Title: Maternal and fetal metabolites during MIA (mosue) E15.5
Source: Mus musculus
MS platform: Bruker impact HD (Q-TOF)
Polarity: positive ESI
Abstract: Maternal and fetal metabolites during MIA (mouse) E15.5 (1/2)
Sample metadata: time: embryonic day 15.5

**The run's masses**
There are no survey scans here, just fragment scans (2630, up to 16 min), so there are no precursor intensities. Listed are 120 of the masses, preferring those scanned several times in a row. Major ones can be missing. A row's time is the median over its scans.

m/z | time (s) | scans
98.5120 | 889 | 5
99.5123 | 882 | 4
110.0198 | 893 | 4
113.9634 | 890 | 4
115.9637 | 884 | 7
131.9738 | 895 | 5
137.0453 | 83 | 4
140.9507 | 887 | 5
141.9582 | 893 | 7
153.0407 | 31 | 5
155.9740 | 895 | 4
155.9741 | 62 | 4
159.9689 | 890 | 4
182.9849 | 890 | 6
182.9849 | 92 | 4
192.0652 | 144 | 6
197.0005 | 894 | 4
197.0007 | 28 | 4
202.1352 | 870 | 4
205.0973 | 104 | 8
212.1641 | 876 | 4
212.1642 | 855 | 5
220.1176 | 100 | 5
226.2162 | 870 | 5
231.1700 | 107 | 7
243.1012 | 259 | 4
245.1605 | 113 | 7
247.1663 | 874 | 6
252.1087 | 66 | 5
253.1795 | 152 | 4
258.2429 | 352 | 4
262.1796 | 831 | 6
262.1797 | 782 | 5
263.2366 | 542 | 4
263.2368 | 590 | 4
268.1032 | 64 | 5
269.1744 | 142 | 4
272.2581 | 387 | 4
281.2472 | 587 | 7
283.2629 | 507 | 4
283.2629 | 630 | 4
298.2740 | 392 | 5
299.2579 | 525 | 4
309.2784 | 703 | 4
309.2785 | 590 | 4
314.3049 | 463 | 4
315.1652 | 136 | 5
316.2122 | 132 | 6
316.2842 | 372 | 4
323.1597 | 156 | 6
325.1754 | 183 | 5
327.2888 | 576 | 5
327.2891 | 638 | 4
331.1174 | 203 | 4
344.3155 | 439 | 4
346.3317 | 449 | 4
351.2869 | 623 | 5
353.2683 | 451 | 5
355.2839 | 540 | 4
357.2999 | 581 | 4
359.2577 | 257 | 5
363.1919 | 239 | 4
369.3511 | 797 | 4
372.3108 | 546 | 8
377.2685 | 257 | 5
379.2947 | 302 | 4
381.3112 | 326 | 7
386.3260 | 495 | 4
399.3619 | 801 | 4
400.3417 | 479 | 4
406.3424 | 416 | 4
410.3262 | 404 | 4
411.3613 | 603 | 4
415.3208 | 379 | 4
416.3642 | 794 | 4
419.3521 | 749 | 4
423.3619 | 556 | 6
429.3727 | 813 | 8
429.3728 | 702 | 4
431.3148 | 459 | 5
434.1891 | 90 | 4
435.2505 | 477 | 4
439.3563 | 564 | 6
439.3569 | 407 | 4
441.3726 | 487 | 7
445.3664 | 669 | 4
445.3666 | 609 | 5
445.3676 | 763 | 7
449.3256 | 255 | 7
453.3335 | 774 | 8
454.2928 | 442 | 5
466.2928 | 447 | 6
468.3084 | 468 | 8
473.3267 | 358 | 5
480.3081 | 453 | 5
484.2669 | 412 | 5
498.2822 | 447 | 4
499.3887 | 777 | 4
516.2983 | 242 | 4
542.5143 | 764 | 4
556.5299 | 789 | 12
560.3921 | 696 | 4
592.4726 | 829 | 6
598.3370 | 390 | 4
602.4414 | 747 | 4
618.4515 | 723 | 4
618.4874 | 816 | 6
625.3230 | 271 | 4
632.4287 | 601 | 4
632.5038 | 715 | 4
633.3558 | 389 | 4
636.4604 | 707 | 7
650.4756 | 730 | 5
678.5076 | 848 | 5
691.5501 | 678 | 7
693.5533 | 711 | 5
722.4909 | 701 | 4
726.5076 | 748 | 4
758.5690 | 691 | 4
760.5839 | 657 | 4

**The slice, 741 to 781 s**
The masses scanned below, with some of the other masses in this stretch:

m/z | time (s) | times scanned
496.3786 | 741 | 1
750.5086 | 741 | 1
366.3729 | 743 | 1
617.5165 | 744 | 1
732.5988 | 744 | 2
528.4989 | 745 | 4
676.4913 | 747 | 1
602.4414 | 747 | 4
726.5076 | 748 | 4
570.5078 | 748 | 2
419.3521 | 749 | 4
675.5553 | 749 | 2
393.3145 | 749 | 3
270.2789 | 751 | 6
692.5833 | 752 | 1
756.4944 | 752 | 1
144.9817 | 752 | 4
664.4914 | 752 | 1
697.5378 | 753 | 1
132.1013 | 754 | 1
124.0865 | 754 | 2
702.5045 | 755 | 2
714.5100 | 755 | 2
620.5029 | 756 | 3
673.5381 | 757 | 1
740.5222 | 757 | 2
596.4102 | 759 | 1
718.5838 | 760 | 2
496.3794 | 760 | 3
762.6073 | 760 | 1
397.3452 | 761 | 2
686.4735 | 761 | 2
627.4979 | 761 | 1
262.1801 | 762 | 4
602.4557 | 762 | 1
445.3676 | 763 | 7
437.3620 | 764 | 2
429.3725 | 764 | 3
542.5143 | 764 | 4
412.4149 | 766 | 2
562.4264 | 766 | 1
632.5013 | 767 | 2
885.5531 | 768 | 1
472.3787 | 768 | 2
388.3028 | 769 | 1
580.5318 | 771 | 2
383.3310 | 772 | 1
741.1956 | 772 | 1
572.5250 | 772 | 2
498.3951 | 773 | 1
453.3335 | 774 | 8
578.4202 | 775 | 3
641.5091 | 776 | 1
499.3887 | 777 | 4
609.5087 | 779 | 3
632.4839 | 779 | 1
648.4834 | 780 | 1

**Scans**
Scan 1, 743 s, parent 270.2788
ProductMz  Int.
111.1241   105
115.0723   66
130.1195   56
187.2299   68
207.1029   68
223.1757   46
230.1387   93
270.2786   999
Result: Ion formula C17H36NO+; adduct and structure open. A better scan would help confirm this.

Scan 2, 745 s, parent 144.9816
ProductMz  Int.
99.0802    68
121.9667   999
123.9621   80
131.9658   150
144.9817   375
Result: Reads as inorganic or metal-containing ion.

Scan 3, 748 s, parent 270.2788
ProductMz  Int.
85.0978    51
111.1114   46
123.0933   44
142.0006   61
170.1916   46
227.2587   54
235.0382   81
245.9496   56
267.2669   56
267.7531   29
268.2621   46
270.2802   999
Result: Tentative composition C17H36NO+. May be an in-source fragment.

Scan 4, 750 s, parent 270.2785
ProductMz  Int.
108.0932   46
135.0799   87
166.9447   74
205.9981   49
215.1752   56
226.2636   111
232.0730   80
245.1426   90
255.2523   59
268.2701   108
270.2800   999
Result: Ion formula C17H36NO+; adduct and structure open. A better scan would help confirm this.

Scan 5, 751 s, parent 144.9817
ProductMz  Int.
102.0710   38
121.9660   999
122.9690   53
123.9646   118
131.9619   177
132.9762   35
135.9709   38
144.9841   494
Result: Reads as inorganic or metal-containing ion.

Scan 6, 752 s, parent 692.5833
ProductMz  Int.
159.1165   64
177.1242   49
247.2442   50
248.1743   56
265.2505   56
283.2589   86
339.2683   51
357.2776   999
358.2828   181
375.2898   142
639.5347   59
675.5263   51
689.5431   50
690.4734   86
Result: Tentative composition C42H78NO6+. This ion alone may not settle the call.
Annotated peaks: 159.1165 = C12H15+; 339.2683 = C24H35O+; 357.2776 = C24H37O2+; 375.2898 = C24H39O3+; 639.5347 = C42H71O4+

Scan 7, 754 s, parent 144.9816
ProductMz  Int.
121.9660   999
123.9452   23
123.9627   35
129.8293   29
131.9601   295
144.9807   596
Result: Reads as inorganic or metal-containing ion.

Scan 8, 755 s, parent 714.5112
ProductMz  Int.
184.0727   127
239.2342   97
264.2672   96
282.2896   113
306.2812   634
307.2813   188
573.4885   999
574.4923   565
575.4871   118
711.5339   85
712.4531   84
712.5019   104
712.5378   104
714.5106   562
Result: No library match. Formula: undetermined.

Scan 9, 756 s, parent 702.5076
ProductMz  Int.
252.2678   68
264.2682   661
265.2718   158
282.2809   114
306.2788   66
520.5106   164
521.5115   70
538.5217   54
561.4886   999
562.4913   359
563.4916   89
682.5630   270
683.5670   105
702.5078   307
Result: PE 33:2, C38H72NO8P, [M+H]+; phosphatidylethanolamine by its class-specific fragments.
Annotated peaks: 252.2678 = C17H34N+; 264.2682 = C18H34N+; 306.2788 = C20H36NO+; 561.4886 = C36H65O4+; 702.5078 = C38H73NO8P+ precursor

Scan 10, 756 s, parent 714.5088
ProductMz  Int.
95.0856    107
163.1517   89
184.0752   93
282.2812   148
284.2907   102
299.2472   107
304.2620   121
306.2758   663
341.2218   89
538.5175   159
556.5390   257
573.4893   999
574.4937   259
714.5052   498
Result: Precursor ion composition C39H73NO8P+; no structure assigned.
Annotated peaks: 95.0856 = C7H11+; 184.0752 = C12H10NO+; 304.2620 = C20H34NO+; 538.5175 = C34H68NO3+; 714.5052 = C39H73NO8P+ precursor

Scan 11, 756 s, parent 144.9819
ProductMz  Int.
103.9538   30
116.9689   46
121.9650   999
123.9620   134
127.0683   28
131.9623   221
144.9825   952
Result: Reads as inorganic or metal-containing ion.

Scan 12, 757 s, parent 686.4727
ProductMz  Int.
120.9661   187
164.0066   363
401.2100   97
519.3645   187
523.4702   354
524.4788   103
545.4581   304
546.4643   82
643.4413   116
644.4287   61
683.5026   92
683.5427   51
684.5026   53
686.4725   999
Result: Ion formula C35H70NNaO8P+; adduct and structure open.

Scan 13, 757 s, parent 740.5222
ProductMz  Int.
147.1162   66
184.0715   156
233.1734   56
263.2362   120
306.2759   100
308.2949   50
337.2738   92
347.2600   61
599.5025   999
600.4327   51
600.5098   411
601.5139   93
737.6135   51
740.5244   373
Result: Ion formula C41H75NO8P+; adduct and structure open.
Annotated peaks: 147.1162 = C11H15+; 233.1734 = C12H25O4+; 263.2362 = C18H31O+; 308.2949 = C20H38NO+; 337.2738 = C21H37O3+; 599.5025 = C39H67O4+; 600.5098 = C35H71NO4P+; 740.5244 = C41H75NO8P+ precursor

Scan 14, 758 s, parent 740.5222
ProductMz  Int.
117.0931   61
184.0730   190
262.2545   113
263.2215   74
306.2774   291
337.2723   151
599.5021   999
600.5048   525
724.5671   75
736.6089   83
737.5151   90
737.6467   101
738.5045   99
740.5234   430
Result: Ion formula C41H75NO8P+; adduct and structure open. Likely class: Glycerophospholipids.
Annotated peaks: 184.0730 = C5H15NO4P+; 263.2215 = C14H31O4+; 337.2723 = C21H37O3+; 599.5021 = C39H67O4+; 740.5234 = C41H75NO8P+ precursor

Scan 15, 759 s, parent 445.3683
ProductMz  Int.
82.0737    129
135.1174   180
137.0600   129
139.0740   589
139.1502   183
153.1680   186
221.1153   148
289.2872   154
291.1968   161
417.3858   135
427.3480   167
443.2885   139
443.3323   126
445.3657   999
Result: Tentative composition C29H49O3+. A better scan would help confirm this.

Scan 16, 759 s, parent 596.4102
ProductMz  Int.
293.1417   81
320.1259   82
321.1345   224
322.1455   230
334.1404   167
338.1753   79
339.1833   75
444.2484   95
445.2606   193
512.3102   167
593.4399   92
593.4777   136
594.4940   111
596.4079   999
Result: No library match. Formula: undetermined.

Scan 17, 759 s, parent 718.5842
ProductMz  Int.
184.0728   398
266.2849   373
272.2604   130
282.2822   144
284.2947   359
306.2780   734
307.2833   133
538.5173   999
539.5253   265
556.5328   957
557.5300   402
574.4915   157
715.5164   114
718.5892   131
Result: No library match. Tentative formulas, best first: C39H81N3O6P+, score 0.24. Precursor loses C6H10O5 to 556.5328.

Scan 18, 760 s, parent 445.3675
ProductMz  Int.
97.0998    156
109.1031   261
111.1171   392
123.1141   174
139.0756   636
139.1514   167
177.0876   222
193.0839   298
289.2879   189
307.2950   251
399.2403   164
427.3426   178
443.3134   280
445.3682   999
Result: Tentative composition C29H49O3+.

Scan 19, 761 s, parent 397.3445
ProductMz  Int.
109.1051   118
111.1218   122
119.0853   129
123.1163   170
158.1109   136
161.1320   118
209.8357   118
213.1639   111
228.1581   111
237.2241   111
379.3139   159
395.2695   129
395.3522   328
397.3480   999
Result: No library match. Formula: undetermined. Small ions: 161.1320 C12H17+, 123.1163 C9H15+, 119.0853 C9H11+.

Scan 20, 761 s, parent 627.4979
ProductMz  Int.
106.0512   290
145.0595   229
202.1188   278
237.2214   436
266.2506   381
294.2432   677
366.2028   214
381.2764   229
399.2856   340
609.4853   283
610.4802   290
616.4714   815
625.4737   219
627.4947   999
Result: Tentative composition C40H67O5+. Much of the strong signal is not assigned to this ion.

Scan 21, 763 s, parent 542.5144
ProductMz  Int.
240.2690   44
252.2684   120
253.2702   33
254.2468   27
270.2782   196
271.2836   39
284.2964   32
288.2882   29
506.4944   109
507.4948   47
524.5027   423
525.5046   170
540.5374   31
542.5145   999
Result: Likely formula C33H67NO4 ([M+H]+, ion C33H68NO4+).
Annotated peaks: 240.2690 = C16H34N+; 252.2684 = C17H34N+; 254.2468 = C16H32NO+; 270.2782 = C17H36NO+; 288.2882 = C17H38NO2+; 524.5027 = C33H66NO3+; 542.5145 = C33H68NO4+ precursor

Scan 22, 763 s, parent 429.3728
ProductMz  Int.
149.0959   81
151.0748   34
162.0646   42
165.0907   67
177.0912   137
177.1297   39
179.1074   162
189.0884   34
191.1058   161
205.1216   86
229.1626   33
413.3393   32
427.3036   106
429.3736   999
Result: Ion formula C29H49O2+; adduct and structure open. A better scan would help confirm this.

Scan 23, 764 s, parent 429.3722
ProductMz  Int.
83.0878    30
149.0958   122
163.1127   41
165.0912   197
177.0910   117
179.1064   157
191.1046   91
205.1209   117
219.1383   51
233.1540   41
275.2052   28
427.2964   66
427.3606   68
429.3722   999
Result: Ion formula C29H49O2+; adduct and structure open.
Annotated peaks: 149.0958 = C10H13O+; 165.0912 = C10H13O2+; 177.0910 = C11H13O2+; 179.1064 = C11H15O2+; 219.1383 = C14H19O2+; 233.1540 = C15H21O2+; 429.3722 = C29H49O2+ precursor

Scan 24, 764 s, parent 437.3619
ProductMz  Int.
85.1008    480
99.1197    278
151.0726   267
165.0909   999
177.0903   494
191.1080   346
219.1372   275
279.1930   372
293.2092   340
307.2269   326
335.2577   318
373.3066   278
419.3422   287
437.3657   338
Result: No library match. Tentative formulas, best first: C27H49O4+, score 0.52. Top candidate: [M+H]+ of C27H48O4. If C27H49O4+: peaks explained: 335.2577 C21H35O3+, 307.2269 C19H31O3+, 219.1372 C14H19O2+, 177.0903 C11H13O2+, 165.0909 C10H13O2+, 85.1008 C6H13+.

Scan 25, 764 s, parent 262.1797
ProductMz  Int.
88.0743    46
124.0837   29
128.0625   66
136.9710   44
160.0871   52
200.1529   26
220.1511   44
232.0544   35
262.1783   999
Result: Tentative composition C16H24NO2+.

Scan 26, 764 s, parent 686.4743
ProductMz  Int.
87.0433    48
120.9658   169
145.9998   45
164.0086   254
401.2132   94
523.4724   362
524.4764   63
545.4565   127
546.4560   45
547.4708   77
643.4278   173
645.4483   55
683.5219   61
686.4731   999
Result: Likely formula C35H70NO8P ([M+Na]+, ion C35H70NNaO8P+).
Annotated peaks: 87.0433 = C4H7O2+; 145.9998 = C4H5NO3P+; 164.0086 = C2H8NNaO4P+; 523.4724 = C33H63O4+; 643.4278 = C33H65NaO8P+; 645.4483 = C35H66O8P+; 686.4731 = C35H70NNaO8P+ precursor

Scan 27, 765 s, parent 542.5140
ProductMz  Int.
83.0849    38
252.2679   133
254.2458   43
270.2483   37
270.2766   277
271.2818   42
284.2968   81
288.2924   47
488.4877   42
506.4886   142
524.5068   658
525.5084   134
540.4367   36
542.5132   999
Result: Ion formula C33H68NO4+; adduct and structure open. A better scan would help confirm this.

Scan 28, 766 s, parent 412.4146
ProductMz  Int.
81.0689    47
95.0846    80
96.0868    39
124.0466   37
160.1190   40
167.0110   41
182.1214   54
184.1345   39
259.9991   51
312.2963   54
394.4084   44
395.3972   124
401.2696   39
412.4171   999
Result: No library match. Formula: undetermined.

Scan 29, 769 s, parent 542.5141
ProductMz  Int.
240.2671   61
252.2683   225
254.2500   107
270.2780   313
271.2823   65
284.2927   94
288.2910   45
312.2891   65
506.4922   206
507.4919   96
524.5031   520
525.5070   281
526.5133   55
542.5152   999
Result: Likely formula C33H67NO4 ([M+H]+, ion C33H68NO4+). Likely class: Sphingolipids.
Annotated peaks: 252.2683 = C17H34N+; 270.2780 = C17H36NO+; 312.2891 = C19H38NO2+; 506.4922 = C33H64NO2+; 524.5031 = C33H66NO3+; 542.5152 = C33H68NO4+ precursor

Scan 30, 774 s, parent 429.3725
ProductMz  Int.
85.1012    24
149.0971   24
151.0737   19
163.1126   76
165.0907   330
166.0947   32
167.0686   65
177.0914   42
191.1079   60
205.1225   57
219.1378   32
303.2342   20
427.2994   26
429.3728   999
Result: Ion formula C29H49O2+; adduct and structure open. A better scan would help confirm this.
Annotated peaks: 85.1012 = C6H13+; 165.0907 = C10H13O2+; 177.0914 = C11H13O2+; 205.1225 = C13H17O2+; 219.1378 = C14H19O2+; 429.3728 = C29H49O2+ precursor

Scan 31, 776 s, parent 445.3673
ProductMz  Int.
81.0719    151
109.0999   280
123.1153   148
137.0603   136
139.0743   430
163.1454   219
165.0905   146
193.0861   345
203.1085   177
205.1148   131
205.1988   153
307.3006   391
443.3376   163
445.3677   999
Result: Ion formula C29H49O3+; adduct and structure open.

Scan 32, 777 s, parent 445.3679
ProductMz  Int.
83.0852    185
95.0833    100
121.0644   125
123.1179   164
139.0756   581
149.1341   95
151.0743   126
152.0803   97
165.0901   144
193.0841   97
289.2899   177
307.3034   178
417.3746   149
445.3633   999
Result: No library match. Formula: undetermined. Small ions: 139.0756 C8H11O2+, 121.0644 C8H9O+, 83.0852 C6H11+.

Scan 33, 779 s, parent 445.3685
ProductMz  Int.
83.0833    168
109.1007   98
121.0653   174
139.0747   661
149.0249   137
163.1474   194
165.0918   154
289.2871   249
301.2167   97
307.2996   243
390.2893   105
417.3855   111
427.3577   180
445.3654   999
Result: Tentative composition C29H49O3+. A better scan would help confirm this.
Annotated peaks: 109.1007 = C8H13+; 121.0653 = C8H9O+; 139.0747 = C8H11O2+; 163.1474 = C12H19+; 301.2167 = C20H29O2+; 307.2996 = C21H39O+; 427.3577 = C29H47O2+; 445.3654 = C29H49O3+ precursor

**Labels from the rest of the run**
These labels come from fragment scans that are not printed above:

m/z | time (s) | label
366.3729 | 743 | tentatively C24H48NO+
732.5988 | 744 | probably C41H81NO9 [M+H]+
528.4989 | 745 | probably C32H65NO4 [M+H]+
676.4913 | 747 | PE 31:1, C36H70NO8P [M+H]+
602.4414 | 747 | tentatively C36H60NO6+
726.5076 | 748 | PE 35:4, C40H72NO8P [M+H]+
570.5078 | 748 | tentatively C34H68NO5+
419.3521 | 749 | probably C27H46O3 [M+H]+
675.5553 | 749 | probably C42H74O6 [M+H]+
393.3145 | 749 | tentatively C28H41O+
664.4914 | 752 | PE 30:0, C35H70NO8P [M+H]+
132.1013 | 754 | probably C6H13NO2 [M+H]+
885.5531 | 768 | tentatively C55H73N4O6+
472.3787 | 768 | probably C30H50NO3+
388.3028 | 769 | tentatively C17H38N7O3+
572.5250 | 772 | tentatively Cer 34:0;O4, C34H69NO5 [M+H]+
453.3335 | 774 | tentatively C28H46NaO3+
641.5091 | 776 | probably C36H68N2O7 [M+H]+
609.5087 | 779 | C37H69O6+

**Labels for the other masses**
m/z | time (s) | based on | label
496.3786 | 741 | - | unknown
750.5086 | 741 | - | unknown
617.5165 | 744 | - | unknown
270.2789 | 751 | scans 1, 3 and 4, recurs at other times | probably C17H36NO+ (perhaps background, or a peak's tail)
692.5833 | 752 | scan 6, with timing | probably [M+NH4]+ of the molecule that gives 675.5553 (C42H74O6)
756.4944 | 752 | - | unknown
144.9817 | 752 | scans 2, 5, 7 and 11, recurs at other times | probably an inorganic or metal-containing ion (perhaps background, or a peak's tail)
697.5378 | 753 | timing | probably [M+Na]+ of the molecule that gives 675.5553 (C42H74O6)
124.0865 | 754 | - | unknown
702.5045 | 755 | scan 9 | PE 33:2, C38H72NO8P [M+H]+
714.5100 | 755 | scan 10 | C39H73NO8P+
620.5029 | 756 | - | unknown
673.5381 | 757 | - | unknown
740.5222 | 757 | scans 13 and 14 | C41H75NO8P+
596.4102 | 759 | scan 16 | unknown
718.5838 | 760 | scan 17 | unknown
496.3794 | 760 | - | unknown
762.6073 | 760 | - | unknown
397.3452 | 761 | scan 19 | unknown
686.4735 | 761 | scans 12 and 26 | probably C35H70NO8P [M+Na]+
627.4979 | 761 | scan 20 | tentatively C40H67O5+ (the spectrum may be mixed)
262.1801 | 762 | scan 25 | tentatively C16H24NO2+
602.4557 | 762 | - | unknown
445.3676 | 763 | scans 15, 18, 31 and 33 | tentatively C29H49O3+
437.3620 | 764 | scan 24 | unknown
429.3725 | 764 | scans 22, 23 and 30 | probably C29H49O2+
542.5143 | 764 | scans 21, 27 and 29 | probably C33H67NO4 [M+H]+
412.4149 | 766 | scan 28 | unknown
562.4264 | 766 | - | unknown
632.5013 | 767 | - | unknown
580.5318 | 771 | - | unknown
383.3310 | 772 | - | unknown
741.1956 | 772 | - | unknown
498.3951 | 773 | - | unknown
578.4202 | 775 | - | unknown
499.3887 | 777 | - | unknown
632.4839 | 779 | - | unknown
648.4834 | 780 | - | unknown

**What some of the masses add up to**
- At 749 s, 3 masses probably come from one molecule, C42H74O6: 675.5553 [M+H]+, 697.5378 [M+Na]+ and 692.5833 [M+NH4]+.